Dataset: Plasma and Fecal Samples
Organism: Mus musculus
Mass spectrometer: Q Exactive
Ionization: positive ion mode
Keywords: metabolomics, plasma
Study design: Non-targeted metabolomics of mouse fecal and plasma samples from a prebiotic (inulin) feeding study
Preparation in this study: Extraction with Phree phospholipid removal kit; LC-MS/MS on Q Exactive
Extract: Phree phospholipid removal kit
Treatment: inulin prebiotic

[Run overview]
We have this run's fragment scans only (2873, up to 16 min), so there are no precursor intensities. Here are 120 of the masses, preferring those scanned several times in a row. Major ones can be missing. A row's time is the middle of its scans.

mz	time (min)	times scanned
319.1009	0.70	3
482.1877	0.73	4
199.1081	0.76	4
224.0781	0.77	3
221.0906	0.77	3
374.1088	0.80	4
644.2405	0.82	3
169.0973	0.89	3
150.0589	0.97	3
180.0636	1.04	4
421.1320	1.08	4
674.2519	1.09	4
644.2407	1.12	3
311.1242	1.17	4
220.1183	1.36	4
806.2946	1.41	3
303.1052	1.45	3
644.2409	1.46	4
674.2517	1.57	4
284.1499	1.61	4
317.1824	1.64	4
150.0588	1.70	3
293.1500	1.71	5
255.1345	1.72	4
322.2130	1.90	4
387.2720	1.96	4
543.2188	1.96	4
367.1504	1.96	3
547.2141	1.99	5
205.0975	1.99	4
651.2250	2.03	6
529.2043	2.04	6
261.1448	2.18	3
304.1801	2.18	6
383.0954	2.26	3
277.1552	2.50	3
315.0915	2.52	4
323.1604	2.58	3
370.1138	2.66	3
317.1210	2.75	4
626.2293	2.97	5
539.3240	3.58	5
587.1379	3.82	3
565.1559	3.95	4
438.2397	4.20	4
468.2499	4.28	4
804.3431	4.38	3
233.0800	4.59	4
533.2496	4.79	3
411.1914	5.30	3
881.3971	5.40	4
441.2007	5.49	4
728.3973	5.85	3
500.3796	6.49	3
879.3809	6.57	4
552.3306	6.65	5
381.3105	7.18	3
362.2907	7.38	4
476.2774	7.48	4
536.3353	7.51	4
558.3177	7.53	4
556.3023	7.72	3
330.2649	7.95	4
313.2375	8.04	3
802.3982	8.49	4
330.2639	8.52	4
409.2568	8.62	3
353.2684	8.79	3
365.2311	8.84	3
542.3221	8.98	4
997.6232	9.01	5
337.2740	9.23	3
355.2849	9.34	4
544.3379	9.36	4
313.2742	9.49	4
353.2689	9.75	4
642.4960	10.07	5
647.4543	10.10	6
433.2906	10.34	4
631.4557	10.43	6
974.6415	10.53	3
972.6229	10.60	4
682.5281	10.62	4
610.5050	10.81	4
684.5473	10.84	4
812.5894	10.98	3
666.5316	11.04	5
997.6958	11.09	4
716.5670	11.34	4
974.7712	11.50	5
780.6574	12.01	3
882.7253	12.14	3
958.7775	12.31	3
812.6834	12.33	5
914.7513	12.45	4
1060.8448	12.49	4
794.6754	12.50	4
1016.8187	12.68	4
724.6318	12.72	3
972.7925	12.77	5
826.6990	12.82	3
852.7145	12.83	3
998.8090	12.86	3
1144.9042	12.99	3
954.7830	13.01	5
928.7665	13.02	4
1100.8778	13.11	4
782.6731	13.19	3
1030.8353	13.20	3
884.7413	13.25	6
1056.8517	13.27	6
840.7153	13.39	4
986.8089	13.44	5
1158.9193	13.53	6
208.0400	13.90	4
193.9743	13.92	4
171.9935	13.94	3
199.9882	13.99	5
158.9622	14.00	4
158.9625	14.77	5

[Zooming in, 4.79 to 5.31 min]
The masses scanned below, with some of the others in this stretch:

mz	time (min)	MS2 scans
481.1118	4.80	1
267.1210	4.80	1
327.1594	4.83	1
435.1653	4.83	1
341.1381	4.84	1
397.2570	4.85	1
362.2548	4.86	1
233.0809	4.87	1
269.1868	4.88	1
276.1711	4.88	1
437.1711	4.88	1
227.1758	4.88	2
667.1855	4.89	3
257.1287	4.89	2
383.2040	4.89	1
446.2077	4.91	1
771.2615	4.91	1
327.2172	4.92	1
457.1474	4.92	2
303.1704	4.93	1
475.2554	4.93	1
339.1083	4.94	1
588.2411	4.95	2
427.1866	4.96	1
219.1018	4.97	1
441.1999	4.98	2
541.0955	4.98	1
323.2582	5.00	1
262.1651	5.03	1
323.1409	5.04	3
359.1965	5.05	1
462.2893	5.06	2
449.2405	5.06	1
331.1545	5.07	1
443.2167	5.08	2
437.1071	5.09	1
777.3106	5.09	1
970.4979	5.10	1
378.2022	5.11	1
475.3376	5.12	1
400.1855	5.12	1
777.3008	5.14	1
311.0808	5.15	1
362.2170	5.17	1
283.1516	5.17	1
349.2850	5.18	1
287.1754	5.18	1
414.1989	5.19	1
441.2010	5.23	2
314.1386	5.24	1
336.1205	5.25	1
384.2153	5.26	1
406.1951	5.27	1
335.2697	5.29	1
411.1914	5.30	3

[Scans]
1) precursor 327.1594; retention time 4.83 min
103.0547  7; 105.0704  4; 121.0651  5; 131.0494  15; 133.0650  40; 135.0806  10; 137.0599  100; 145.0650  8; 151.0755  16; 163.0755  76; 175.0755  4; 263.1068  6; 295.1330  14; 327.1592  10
The ion is C20H23O4+. (p = 1.00).
Peaks:
- 103.0547 C8H7+
- 105.0704 C8H9+
- 121.0651 C8H9O+
- 131.0494 C9H7O+
- 133.0650 C9H9O+
- 135.0806 C9H11O+
- 137.0599 C8H9O2+
- 145.0650 C10H9O+
- 151.0755 C9H11O2+
- 163.0755 C10H11O2+
- 263.1068 C18H15O2+
- 295.1330 C19H19O3+ (loss of CH4O)
- 327.1592 C20H23O4+ precursor

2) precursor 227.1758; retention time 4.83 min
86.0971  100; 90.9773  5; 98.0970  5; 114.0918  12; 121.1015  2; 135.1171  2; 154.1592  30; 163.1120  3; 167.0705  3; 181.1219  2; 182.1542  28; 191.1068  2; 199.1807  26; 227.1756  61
[M+H]+ of C12H22N2O2; a weak lead is Cyclo(L-leucyl-leucyl), CC(C)CC1NC(=O)C(CC(C)C)NC1=O or something close to it. (p = 0.50). Likely class: Carboxylic acids and derivatives.
Peaks:
- 86.0971 C5H12N+
- 98.0970 C6H12N+
- 114.0918 C6H12NO+
- 154.1592 C10H20N+ (loss of C2H3NO2)
- 182.1542 C11H20NO+ (loss of CH3NO)
- 199.1807 C11H23N2O+ (loss of CO)
- 227.1756 C12H23N2O2+ precursor

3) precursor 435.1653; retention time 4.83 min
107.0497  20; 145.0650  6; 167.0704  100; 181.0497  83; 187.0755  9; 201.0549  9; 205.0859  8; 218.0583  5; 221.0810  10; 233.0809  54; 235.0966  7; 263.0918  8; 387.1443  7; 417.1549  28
C22H27O9+; most likely C22H26O9 as [M+H]+. No structure assigned. (p = 1.00). Likely class: Furanoid lignans.
Peaks:
- 107.0497 C7H7O+
- 145.0650 C10H9O+
- 167.0704 C9H11O3+
- 181.0497 C9H9O4+
- 187.0755 C12H11O2+
- 201.0549 C12H9O3+
- 205.0859 C12H13O3+
- 221.0810 C12H13O4+
- 233.0809 C13H13O4+
- 235.0966 C13H15O4+
- 263.0918 C14H15O5+
- 387.1443 C21H23O7+ (loss of CH4O2)
- 417.1549 C22H25O8+ (loss of H2O)
Ranked candidates for C22H26O9 [M+H]+:
- Ciwujiatone, COc1cc(C(=O)C2COC(c3cc(OC)c(O)c(OC)c3)C2CO)cc(OC)c1O 45%
- COc1cc(C2OCC3C2COC3(O)c2cc(OC)c(O)c(OC)c2)cc(OC)c1O (in silico) 3%
- something else 52%

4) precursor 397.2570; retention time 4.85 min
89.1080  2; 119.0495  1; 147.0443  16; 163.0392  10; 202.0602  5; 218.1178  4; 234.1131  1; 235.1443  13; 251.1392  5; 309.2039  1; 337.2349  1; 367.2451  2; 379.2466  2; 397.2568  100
Precursor loses H2O to 379.2466. Fragments with one fitting formula: 89.1080 C4H13N2+. No formula scored well. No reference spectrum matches.

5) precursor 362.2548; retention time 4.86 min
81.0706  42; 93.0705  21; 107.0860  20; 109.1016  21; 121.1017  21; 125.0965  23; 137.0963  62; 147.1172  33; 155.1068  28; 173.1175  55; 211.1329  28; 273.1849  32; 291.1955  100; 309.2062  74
The ion is C18H36NO6+. (p = 1.00).
Peaks:
- 81.0706 C6H9+
- 93.0705 C7H9+
- 107.0860 C8H11+
- 109.1016 C8H13+
- 121.1017 C9H13+
- 125.0965 C8H13O+
- 137.0963 C9H13O+
- 147.1172 C11H15+
- 155.1068 C9H15O2+
- 173.1175 C9H17O3+
- 273.1849 C18H25O2+
- 291.1955 C18H27O3+
- 309.2062 C18H29O4+ (loss of 2 H2O + NH3)

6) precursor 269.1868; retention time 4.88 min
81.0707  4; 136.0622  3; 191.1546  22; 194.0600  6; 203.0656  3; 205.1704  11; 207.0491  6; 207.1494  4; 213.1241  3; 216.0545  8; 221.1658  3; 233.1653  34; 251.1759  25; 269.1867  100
C14H25N2O3+; most likely C14H24N2O3 as [M+H]+. No structure assigned. (p = 0.83).
Peaks:
- 81.0707 C6H9+
- 191.1546 C12H19N2+ (loss of C2H6O3)
- 205.1704 C13H21N2+ (loss of CH2O2 + H2O)
- 207.1494 C12H19N2O+ (loss of C2H6O2)
- 213.1241 C10H17N2O3+ (loss of C4H8)
- 221.1658 C13H21N2O+ (loss of CH4O2)
- 233.1653 C14H21N2O+ (loss of 2 H2O)
- 251.1759 C14H23N2O2+ (loss of H2O)
- 269.1867 C14H25N2O3+ precursor

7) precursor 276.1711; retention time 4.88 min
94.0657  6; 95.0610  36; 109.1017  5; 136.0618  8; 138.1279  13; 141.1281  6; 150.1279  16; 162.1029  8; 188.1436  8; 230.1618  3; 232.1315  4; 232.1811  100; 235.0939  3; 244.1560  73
The ion is C15H22N3O2+. (p = 0.95).
Peaks:
- 94.0657 C6H8N+
- 95.0610 C5H7N2+
- 109.1017 C8H13+
- 138.1279 C9H16N+
- 141.1281 C9H17O+
- 150.1279 C10H16N+
- 162.1029 C9H12N3+
- 188.1436 C13H18N+ (loss of C2H4N2O2)
- 232.1811 C14H22N3+ (loss of CO2)
Ranked candidates for C15H21N3O2 [M+H]+:
- CCCCCc1cccn1C(Cc1cnc[nH]1)C(=O)O (in silico) 12%
- something else 88%

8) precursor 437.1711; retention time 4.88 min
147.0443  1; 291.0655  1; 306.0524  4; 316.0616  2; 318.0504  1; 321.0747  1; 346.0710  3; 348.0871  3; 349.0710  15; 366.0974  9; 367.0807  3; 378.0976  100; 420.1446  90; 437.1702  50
Precursor loses NH3 to 420.1446, C3H9N to 378.0976. Tentative formulas, best first: C24H25N2O6+, score 0.72; C16H29N4O8S+, score 0.25. Under C24H25N2O6+: peaks explained: 420.1446 C24H22NO6+, 378.0976 C21H16NO6+, 366.0974 C20H16NO6+, 349.0710 C20H13O6+. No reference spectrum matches.

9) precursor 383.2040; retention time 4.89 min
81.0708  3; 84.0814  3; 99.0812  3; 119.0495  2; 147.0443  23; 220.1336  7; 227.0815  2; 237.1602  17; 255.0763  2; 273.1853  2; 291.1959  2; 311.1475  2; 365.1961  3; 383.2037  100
Fragments with one fitting formula: 99.0812 C6H11O+, 84.0814 C5H10N+, 81.0708 C6H9+. No formula scored well. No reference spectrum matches.

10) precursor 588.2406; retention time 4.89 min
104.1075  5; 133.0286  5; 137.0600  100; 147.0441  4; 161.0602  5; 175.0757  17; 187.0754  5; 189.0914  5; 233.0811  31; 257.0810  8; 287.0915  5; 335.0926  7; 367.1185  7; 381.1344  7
Fragments with one fitting formula: 104.1075 C5H14NO+. Tentative formulas, best first: C25H38N3O13+, score 0.13. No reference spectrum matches.

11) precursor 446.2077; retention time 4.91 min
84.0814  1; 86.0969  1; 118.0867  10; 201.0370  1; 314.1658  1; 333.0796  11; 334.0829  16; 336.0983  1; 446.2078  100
Fragments with one fitting formula: 118.0867 C5H12NO2+. Tentative formulas, best first: C26H28N3O4+, score 0.23. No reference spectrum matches.

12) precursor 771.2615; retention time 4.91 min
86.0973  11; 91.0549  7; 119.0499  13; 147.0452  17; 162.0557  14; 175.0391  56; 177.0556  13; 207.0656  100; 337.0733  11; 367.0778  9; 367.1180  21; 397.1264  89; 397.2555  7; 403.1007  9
Fragments with one fitting formula: 91.0549 C7H7+, 86.0973 C5H12N+. No formula scored well. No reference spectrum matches.

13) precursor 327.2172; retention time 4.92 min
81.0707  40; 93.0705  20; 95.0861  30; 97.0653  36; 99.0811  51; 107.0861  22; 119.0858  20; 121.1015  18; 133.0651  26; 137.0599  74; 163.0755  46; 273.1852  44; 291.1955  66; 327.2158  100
C18H31O5+; most likely C18H30O5 as [M+H]+. No structure assigned. (p = 0.75).
Peaks:
- 81.0707 C6H9+
- 93.0705 C7H9+
- 95.0861 C7H11+
- 97.0653 C6H9O+
- 99.0811 C6H11O+
- 107.0861 C8H11+
- 119.0858 C9H11+
- 121.1015 C9H13+
- 133.0651 C9H9O+
- 137.0599 C8H9O2+
- 163.0755 C10H11O2+
- 273.1852 C18H25O2+ (loss of 3 H2O)
- 291.1955 C18H27O3+ (loss of 2 H2O)
- 327.2158 C18H31O5+ precursor

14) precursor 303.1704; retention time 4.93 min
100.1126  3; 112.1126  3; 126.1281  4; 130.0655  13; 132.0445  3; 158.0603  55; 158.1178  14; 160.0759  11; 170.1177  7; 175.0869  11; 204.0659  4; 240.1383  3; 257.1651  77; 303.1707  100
C17H23N2O3+; most likely C17H22N2O3 as [M+H]+. No structure assigned. (p = 0.95).
Peaks:
- 100.1126 C6H14N+
- 112.1126 C7H14N+
- 126.1281 C8H16N+
- 130.0655 C9H8N+
- 158.0603 C10H8NO+
- 158.1178 C8H16NO2+
- 160.0759 C10H10NO+
- 170.1177 C9H16NO2+
- 175.0869 C10H11N2O+
- 204.0659 C11H10NO3+ (loss of C6H13N)
- 240.1383 C16H18NO+ (loss of CH5NO2)
- 257.1651 C16H21N2O+ (loss of CH2O2)
- 303.1707 C17H23N2O3+ precursor

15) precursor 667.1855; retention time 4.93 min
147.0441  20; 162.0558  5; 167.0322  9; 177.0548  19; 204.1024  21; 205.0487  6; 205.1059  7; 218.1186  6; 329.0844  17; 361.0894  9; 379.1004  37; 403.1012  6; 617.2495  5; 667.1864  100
No formula scored well. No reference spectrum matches.

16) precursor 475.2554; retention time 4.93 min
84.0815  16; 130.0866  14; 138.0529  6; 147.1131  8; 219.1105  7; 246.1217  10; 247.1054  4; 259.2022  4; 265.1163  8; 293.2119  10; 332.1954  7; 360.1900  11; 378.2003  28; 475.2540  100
Fragments with one fitting formula: 147.1131 C6H15N2O2+, 130.0866 C6H12NO2+, 84.0815 C5H10N+. No formula scored well. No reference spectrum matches.

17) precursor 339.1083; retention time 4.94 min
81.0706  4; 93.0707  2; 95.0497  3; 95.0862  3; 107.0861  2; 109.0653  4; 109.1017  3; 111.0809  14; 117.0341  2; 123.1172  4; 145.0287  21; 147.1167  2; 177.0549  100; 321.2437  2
The ion is C16H19O8+. (p = 1.00).
Peaks:
- 109.0653 C7H9O+
- 111.0809 C7H11O+
- 145.0287 C9H5O2+
- 177.0549 C10H9O3+

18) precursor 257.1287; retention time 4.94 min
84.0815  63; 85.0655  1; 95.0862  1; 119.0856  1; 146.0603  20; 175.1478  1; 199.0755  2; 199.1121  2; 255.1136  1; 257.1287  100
The ion is C15H17N2O2+. (p = 0.99).
Peaks:
- 84.0815 C5H10N+
- 146.0603 C9H8NO+
- 257.1287 C15H17N2O2+ precursor

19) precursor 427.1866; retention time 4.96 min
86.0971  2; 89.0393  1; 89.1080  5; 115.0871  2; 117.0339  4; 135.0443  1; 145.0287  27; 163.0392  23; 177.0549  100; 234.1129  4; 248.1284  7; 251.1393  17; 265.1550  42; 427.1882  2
C23H27N2O6+; most likely C23H26N2O6 as [M+H]+. No structure assigned. (p = 1.00). Likely class: Phenols.
Peaks:
- 89.1080 C4H13N2+
- 145.0287 C9H5O2+
- 163.0392 C9H7O3+
- 177.0549 C10H9O3+
- 234.1129 C13H16NO3+
- 248.1284 C14H18NO3+
- 251.1393 C13H19N2O3+
- 265.1550 C14H21N2O3+
- 427.1882 C23H27N2O6+ precursor
Ranked candidates for C23H26N2O6 [M+H]+:
- COc1cc(C=CC(=O)NCCCCNC(=O)C=Cc2ccc(O)c(O)c2)ccc1O (in silico) 20%
- something else 80%

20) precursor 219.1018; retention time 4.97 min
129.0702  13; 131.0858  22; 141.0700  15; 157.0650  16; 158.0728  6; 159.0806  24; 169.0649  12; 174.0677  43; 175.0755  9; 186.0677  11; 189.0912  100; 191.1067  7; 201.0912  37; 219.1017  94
The ion is C13H15O3+. (p = 1.00).
Peaks:
- 129.0702 C10H9+ (loss of C3H6O3)
- 131.0858 C10H11+ (loss of C3H4O3)
- 141.0700 C11H9+ (loss of C2H6O3)
- 157.0650 C11H9O+ (loss of C2H6O2)
- 159.0806 C11H11O+ (loss of C2H4O2)
- 169.0649 C12H9O+
- 174.0677 C11H10O2+•
- 175.0755 C11H11O2+ (loss of C2H4O)
- 186.0677 C12H10O2+•
- 189.0912 C12H13O2+ (loss of CH2O)
- 191.1067 C12H15O2+ (loss of CO)
- 201.0912 C13H13O2+ (loss of H2O)
- 219.1017 C13H15O3+ precursor

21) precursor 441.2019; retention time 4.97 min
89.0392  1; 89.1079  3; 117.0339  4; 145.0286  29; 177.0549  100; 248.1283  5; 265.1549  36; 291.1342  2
Level 3: C24H28N2O6 | [M+H]+ | Diferuloyl putrescine or isomer | COc1cc(C=CC(=O)NCCCCNC(=O)C=Cc2ccc(O)c(OC)c2)ccc1O. (Phenols).
Peaks:
- 117.0339 C8H5O+
- 145.0286 C9H5O2+
- 177.0549 C10H9O3+
- 248.1283 C14H18NO3+
- 265.1549 C14H21N2O3+
- 291.1342 C15H19N2O4+

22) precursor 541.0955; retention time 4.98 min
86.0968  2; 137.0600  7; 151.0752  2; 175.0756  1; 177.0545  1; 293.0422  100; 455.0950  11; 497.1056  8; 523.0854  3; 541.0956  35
[M+Na]+ of C24H22O13; probably O=C(O)CC(=O)OCC1OC(Oc2cc(O)c3c(=O)cc(-c4ccc(O)cc4)oc3c2)C(O)C(O)C1O or a near isomer. (p = 0.83).
Peaks:
- 137.0600 C8H9O2+
- 293.0422 C15H10NaO5+
- 455.0950 C21H20NaO10+ (loss of C3H2O3)
- 497.1056 C23H22NaO11+ (loss of CO2)
- 541.0956 C24H22NaO13+ precursor
Ranked candidates for C24H22O13 [M+Na]+:
- O=C(O)CC(=O)OCC1OC(Oc2cc(O)c3c(=O)cc(-c4ccc(O)cc4)oc3c2)C(O)C(O)C1O 16%
- Malonylgenistin, O=C(O)CC(=O)OCC1OC(Oc2cc(O)c3c(=O)c(-c4ccc(O)cc4)coc3c2)C(O)C(O)C1O 6%
- something else 78%

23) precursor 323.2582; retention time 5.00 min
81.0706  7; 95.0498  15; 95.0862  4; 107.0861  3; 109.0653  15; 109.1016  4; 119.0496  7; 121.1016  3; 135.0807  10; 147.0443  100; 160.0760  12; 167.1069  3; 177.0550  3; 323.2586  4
The ion is C20H35O3+.

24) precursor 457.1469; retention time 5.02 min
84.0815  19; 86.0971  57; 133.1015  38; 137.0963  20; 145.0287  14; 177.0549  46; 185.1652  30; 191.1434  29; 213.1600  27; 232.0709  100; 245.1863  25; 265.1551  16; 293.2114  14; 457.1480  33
Fragments with one fitting formula: 133.1015 C10H13+, 86.0971 C5H12N+, 84.0815 C5H10N+. Tentative formulas, best first: C20H29N2O6S2+, score 0.22. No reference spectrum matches.

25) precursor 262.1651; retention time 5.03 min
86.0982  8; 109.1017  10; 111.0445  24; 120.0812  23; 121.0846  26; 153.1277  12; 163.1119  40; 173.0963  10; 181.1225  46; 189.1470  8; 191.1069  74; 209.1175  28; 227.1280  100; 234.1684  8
The ion is C12H24NO5+. (p = 1.00).
Peaks:
- 109.1017 C8H13+
- 111.0445 C6H7O2+
- 153.1277 C10H17O+
- 163.1119 C11H15O+
- 173.0963 C12H13O+
- 181.1225 C11H17O2+
- 191.1069 C12H15O2+
- 209.1175 C12H17O3+ (loss of 2 H2O + NH3)
- 227.1280 C12H19O4+ (loss of H2O + NH3)

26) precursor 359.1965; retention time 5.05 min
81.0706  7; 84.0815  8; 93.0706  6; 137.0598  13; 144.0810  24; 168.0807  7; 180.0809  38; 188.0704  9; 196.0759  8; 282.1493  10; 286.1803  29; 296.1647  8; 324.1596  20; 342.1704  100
C20H27N2O4+; most likely C20H26N2O4 as [M+H]+. No structure assigned. (p = 0.70).
Peaks:
- 81.0706 C6H9+
- 84.0815 C5H10N+
- 93.0706 C7H9+
- 137.0598 C8H9O2+
- 144.0810 C10H10N+
- 168.0807 C12H10N+
- 180.0809 C13H10N+
- 188.0704 C11H10NO2+
- 196.0759 C13H10NO+
- 282.1493 C18H20NO2+ (loss of C2H7NO2)
- 286.1803 C18H24NO2+ (loss of C2H3NO2)
- 296.1647 C19H22NO2+ (loss of CH5NO2)
- 324.1596 C20H22NO3+ (loss of H2O + NH3)
- 342.1704 C20H24NO4+ (loss of NH3)

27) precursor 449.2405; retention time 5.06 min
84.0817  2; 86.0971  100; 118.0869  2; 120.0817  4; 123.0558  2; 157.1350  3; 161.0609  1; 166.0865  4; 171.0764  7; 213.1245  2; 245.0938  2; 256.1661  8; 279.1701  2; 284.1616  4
Fragments with one fitting formula: 171.0764 C7H11N2O3+, 86.0971 C5H12N+. No formula scored well. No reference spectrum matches.

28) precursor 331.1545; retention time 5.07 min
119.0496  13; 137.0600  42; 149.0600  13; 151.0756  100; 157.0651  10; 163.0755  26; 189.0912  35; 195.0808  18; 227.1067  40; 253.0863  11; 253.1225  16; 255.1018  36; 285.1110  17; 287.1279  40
The ion is C19H23O5+. (p = 1.00).
Peaks:
- 119.0496 C8H7O+
- 137.0600 C8H9O2+
- 149.0600 C9H9O2+
- 151.0756 C9H11O2+
- 157.0651 C11H9O+
- 163.0755 C10H11O2+
- 189.0912 C12H13O2+
- 195.0808 C14H11O+
- 227.1067 C15H15O2+
- 253.0863 C16H13O3+
- 253.1225 C17H17O2+ (loss of C2H6O3)
- 255.1018 C16H15O3+ (loss of C3H8O2)
- 287.1279 C17H19O4+ (loss of C2H4O)

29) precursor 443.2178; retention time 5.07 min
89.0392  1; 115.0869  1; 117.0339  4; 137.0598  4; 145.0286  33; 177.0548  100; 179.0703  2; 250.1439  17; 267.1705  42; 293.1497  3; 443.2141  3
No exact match. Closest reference: Diferuloyl putrescine, COc1cc(C=CC(=O)NCCCCNC(=O)C=Cc2ccc(O)c(OC)c2)ccc1O ([M+H]+ 441.2020), shifted by +2.0157 (+H2). 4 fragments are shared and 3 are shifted. Formula C24H30N2O6, [M+H]+. Probably two more hydrogens (a reduced form); the site is not known. The scaffold is a hypothesis.
Peaks:
- 115.0869 C5H11N2O+
- 117.0339 C8H5O+
- 145.0286 C9H5O2+
- 177.0548 C10H9O3+
- 179.0703 C10H11O3+
- 250.1439 C14H20NO3+
- 267.1705 C14H23N2O3+
- 293.1497 C15H21N2O4+
- 443.2141 C24H31N2O6+ precursor

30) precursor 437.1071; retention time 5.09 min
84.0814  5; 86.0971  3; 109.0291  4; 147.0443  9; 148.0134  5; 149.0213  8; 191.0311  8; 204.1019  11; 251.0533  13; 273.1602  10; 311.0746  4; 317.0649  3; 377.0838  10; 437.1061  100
Fragments with one fitting formula: 109.0291 C6H5O2+, 86.0971 C5H12N+, 84.0814 C5H10N+. No formula scored well. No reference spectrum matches.

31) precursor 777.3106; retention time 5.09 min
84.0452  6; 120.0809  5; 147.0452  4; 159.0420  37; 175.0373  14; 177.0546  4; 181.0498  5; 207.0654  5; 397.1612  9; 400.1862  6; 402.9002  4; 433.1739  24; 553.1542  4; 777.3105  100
Fragments with one fitting formula: 120.0809 C8H10N+, 84.0452 C4H6NO+. No formula scored well. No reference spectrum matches.

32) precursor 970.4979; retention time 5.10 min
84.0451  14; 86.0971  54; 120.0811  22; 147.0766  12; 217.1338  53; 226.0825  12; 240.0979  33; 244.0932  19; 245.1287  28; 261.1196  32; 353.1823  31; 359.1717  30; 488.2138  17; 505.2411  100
C45H68N11O13+; most likely C45H67N11O13 as [M+H]+. No structure assigned. (p = 0.96). Likely class: Polypeptides.
Peaks:
- 84.0451 C4H6NO+
- 86.0971 C5H12N+
- 120.0811 C8H10N+
- 147.0766 C5H11N2O3+
- 217.1338 C13H17N2O+
- 226.0825 C9H12N3O4+
- 240.0979 C10H14N3O4+
- 244.0932 C9H14N3O5+
- 245.1287 C14H17N2O2+
- 261.1196 C9H17N4O5+

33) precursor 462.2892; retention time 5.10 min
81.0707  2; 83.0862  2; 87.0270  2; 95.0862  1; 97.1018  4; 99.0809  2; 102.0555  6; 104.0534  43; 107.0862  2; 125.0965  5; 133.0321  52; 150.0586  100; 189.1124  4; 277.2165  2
Tentative composition C23H44NO6S+. (p = 0.72).
Peaks:
- 97.1018 C7H13+
- 102.0555 C4H8NO2+
- 104.0534 C4H10NS+
- 125.0965 C8H13O+
- 133.0321 C5H9O2S+
- 150.0586 C5H12NO2S+

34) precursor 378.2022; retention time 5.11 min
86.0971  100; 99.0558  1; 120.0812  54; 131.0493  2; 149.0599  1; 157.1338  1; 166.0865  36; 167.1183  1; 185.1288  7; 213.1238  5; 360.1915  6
C19H28N3O5+; most likely C19H27N3O5 as [M+H]+. No structure assigned. (p = 0.97).
Peaks:
- 86.0971 C5H12N+
- 120.0812 C8H10N+
- 166.0865 C9H12NO2+
- 185.1288 C9H17N2O2+
- 213.1238 C10H17N2O3+
- 360.1915 C19H26N3O4+ (loss of H2O)

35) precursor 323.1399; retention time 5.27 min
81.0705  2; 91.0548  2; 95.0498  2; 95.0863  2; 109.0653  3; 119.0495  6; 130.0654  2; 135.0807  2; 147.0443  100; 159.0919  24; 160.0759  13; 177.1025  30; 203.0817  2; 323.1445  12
Best structure, with high confidence: N-(p-Coumaroyl) serotonin, O=C(C=Cc1ccc(O)cc1)NCCc1c[nH]c2ccc(O)cc12 (C19H18N2O3, [M+H]+). (p = 0.91). Likely class: Indoles and derivatives.
Peaks:
- 119.0495 C8H7O+ (piece *C=Cc1ccc(O)cc1)
- 147.0443 C9H7O2+ coumaroyl acylium
- 159.0919 C10H11N2+
- 160.0759 C10H10NO+ (piece *CCc1c[nH]c2ccc(O)cc12)
- 177.1025 C10H13N2O+ (piece *NCCc1c[nH]c2ccc(O)cc12)
Ranked candidates for C19H18N2O3 [M+H]+:
- N-(p-Coumaroyl) serotonin, O=C(C=Cc1ccc(O)cc1)NCCc1c[nH]c2ccc(O)cc12 91%
- something else 9%

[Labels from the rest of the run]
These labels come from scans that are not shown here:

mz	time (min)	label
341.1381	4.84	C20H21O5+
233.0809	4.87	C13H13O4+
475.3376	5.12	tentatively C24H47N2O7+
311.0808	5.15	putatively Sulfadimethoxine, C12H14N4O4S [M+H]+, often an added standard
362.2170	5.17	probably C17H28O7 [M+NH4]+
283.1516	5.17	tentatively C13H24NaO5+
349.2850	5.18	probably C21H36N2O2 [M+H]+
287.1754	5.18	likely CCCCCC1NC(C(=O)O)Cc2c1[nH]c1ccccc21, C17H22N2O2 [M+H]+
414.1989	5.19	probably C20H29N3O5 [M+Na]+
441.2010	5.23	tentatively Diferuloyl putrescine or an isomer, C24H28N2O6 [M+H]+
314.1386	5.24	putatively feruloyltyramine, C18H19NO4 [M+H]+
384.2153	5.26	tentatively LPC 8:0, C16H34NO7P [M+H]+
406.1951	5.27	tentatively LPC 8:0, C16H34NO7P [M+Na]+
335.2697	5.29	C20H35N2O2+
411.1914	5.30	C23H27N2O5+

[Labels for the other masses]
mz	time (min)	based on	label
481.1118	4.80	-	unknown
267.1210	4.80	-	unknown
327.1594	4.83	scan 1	C20H23O4+
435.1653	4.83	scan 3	probably C22H26O9 [M+H]+
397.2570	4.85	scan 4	unknown
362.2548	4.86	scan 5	C18H36NO6+
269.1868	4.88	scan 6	probably C14H24N2O3 [M+H]+
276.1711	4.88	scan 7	C15H22N3O2+
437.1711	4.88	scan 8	unknown
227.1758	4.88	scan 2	tentatively Cyclo(L-leucyl-leucyl) or an isomer, C12H22N2O2 [M+H]+
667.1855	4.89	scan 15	unknown
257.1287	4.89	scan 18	C15H17N2O2+
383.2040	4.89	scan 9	unknown
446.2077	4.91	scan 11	unknown
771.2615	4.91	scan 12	unknown
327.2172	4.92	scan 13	probably C18H30O5 [M+H]+
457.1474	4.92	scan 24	unknown
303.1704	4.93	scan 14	probably C17H22N2O3 [M+H]+
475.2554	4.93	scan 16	unknown
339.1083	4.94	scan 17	C16H19O8+
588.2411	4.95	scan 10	unknown
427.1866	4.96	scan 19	probably C23H26N2O6 [M+H]+
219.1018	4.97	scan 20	C13H15O3+
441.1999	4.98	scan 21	tentatively Diferuloyl putrescine or an isomer, C24H28N2O6 [M+H]+
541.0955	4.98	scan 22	likely O=C(O)CC(=O)OCC1OC(Oc2cc(O)c3c(=O)cc(-c4ccc(O)cc4)oc3c2)C(O)C(O)C1O or an isomer, C24H22O13 [M+Na]+
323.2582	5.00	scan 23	probably C20H35O3+
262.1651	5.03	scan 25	C12H24NO5+
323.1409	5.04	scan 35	N-(p-Coumaroyl) serotonin, C19H18N2O3 [M+H]+
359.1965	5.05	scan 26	probably C20H26N2O4 [M+H]+
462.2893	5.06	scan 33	tentatively C23H44NO6S+
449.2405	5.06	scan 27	unknown
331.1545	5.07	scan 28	C19H23O5+
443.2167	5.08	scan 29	probably C24H30N2O6 [M+H]+
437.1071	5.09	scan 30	unknown
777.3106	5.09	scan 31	unknown
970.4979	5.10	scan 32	probably C45H67N11O13 [M+H]+
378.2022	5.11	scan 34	probably C19H27N3O5 [M+H]+
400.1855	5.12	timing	probably [M+Na]+ of the molecule that gives 378.2022 (C19H27N3O5)
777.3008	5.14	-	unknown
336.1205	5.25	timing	probably [M+Na]+ of the molecule that gives 314.1386 (putatively feruloyltyramine)

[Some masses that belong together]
- At 5.11 min, 2 masses probably come from one molecule, C19H27N3O5: 378.2022 [M+H]+ and 400.1855 [M+Na]+.
- At 5.24 min, 2 masses probably come from one molecule, putatively feruloyltyramine (C18H19NO4): 314.1386 [M+H]+ and 336.1205 [M+Na]+.